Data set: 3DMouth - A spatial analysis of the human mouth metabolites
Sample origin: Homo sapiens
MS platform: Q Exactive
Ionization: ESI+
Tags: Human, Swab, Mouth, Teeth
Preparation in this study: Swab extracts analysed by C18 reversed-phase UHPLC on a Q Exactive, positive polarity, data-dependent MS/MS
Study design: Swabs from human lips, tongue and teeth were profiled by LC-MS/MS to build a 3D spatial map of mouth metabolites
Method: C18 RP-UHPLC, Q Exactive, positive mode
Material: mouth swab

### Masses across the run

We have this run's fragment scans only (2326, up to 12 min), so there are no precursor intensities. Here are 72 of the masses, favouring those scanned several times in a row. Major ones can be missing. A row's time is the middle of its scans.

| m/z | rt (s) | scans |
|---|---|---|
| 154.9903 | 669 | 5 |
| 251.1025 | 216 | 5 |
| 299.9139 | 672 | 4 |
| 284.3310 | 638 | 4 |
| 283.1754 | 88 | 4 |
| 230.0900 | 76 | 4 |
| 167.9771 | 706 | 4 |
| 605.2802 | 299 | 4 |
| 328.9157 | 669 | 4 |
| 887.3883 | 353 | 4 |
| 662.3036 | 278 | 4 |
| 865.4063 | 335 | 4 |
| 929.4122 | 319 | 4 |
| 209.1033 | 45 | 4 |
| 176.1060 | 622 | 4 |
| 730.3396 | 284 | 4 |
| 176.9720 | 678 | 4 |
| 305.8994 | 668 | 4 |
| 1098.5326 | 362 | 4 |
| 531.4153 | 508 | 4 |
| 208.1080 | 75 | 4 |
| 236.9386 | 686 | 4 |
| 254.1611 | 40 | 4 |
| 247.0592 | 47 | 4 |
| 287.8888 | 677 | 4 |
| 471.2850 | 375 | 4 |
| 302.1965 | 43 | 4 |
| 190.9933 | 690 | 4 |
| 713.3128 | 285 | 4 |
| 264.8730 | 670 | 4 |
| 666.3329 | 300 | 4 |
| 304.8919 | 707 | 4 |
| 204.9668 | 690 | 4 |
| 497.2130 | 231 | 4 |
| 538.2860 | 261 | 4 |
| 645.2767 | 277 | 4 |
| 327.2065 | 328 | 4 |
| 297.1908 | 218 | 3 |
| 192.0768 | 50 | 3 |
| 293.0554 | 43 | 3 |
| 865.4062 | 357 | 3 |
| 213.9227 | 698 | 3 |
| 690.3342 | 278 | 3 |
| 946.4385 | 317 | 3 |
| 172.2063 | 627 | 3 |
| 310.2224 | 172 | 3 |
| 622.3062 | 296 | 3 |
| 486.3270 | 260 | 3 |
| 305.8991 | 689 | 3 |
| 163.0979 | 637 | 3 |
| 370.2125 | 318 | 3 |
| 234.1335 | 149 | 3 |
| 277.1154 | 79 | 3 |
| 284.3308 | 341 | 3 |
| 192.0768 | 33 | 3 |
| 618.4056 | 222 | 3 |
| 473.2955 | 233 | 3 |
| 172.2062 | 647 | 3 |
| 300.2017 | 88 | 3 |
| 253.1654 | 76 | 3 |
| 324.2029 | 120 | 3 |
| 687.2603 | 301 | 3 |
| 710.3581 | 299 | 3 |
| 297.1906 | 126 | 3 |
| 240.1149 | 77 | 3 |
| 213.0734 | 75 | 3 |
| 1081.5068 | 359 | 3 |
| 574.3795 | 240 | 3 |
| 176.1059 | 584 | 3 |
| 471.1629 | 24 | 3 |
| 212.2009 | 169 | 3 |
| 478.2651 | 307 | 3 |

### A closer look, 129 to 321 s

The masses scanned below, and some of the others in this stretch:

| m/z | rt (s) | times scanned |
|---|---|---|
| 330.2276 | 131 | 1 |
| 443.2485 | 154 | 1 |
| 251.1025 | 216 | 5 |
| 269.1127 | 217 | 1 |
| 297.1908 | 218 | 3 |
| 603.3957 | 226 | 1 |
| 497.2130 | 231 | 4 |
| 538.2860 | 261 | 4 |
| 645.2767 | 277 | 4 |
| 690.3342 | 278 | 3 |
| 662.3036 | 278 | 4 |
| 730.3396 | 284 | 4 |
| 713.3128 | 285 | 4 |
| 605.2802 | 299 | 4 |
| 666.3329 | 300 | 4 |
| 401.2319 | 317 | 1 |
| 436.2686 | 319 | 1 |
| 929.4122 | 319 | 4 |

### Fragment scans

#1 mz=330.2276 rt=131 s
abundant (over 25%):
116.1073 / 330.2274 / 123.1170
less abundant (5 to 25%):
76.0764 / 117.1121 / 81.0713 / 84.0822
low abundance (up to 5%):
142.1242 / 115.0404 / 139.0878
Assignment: C17H32NO5+; most likely C17H31NO5 as [M+H]+. No structure assigned. Confidence 0.95.
Ranked candidates for C17H31NO5 [M+H]+:
  COCCN1C(C)(C)CC(OC(=O)CCCC(=O)O)CC1(C)C (in silico), p=9%
  COCCN1C(C)(C)CC(OC(=O)CCC(=O)OC)CC1(C)C (in silico), p=6%
  none of these, p=85%

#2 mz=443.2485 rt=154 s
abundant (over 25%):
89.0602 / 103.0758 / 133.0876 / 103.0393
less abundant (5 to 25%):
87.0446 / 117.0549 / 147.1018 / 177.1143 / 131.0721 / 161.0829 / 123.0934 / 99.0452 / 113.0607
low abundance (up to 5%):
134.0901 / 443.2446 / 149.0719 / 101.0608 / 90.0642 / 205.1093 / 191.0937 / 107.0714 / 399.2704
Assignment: C19H39O11+; most likely C19H38O11 as [M+H]+. No structure assigned. Confidence 0.90. Likely class: Carboxylic acids and derivatives.
Ranked candidates for C19H38O11 [M+H]+:
  O=C(O)CCOCCOCCOCCOCCOCCOCCOCCOCCO, p=18%
  COC(=O)COCCOCCOCCOCCOCCOCCOCCOCCO, p=4%
  none of these, p=78%

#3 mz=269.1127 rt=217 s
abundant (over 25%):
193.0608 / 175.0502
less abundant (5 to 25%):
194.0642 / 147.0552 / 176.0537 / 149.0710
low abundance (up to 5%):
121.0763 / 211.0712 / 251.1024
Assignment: Ion formula C12H17N2O5+; adduct and structure open. This ion alone may not settle the call. Confidence 0.97.

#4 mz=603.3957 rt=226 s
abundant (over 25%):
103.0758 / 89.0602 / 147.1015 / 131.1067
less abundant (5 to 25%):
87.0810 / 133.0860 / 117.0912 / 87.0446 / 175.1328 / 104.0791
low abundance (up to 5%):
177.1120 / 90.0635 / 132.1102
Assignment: Fragment formulas: 147.1015 C7H15O3+, 131.1067 C7H15O2+, 103.0758 C5H11O2+, 89.0602 C4H9O2+. Ion formula probably C28H59O13+. Confidence 0.79. Likely class: Organooxygen compounds.

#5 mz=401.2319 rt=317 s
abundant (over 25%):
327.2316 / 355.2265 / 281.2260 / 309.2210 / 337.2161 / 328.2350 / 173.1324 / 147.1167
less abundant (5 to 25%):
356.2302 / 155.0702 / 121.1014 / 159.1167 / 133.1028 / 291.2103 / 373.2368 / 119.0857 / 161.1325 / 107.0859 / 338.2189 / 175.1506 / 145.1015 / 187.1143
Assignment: Peaks explained: 355.2265 C23H31O3+, 337.2161 C23H29O2+, 327.2316 C22H31O2+, 309.2210 C22H29O+, 281.2260 C21H29+, 173.1324 C13H17+. Ion formula C24H33O5+; adduct and structure open. Confidence 1.00.
Ranked candidates:
  CC(C)C1=CC23CCC4C(C)(C(=O)O)CCCC4(C)C2CC1C1C(=O)OC(=O)C13 as [M+H]+, p=10%
  CC(C)C1=CC23CCC4C(C)(C(=O)O)CCCC4(C)C2CC1C(C(=O)O)C3C(=O)O as [M+H-H2O]+, p=9%
  none of these, p=81%

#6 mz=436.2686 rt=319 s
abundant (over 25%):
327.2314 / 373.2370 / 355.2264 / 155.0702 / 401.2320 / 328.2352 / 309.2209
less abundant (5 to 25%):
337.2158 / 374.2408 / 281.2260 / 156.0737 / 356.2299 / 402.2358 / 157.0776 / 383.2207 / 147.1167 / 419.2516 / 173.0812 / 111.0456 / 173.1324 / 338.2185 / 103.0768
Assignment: Peaks explained: 373.2370 C23H33O4+, 355.2264 C23H31O3+, 327.2314 C22H31O2+. Tentatively CC(C)C1=CC23CCC4C(C)(C(=O)O)CCCC4(C)C2CC1C(C(=O)O)C3C(=O)O or a related isomer (C24H34O6, [M+NH4]+). Confidence 0.51.
Ranked candidates for C24H34O6 [M+NH4]+:
  CC(C)C1=CC23CCC4C(C)(C(=O)O)CCCC4(C)C2CC1C(C(=O)O)C3C(=O)O, p=27%
  CC(C)C1=CC23CCC4C(C)(C(=O)O)CCCC4(C)C2CC1C(OC=O)C3C(=O)O, p=6%
  none of these, p=67%

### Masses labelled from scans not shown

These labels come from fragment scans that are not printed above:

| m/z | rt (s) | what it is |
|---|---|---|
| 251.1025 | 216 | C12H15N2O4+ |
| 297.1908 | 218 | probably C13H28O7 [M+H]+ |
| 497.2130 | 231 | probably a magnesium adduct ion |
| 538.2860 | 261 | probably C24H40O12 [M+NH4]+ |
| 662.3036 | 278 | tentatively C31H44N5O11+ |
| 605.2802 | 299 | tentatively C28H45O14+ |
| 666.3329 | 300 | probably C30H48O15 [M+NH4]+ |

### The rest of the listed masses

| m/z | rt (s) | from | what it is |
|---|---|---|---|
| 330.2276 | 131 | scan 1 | probably C17H31NO5 [M+H]+ |
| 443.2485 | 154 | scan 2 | probably C19H38O11 [M+H]+ |
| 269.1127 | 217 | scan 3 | probably C12H17N2O5+ |
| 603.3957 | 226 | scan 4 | tentatively C28H59O13+ |
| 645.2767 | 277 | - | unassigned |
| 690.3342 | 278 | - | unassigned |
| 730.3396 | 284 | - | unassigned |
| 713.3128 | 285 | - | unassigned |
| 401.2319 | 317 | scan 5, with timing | probably [M+H-H2O]+ of the molecule that gives 436.2686 (C24H34O6) |
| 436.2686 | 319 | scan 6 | tentatively CC(C)C1=CC23CCC4C(C)(C(=O)O)CCCC4(C)C2CC1C(C(=O)O)C3C(=O)O or an isomer, C24H34O6 [M+NH4]+ |
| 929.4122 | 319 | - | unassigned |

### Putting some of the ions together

- At 319 s, 2 masses probably come from one molecule, tentatively CC(C)C1=CC23CCC4C(C)(C(=O)O)CCCC4(C)C2CC1C(C(=O)O)C3C(=O)O or an isomer (C24H34O6): 436.2686 [M+NH4]+ and 401.2319 [M+H-H2O]+.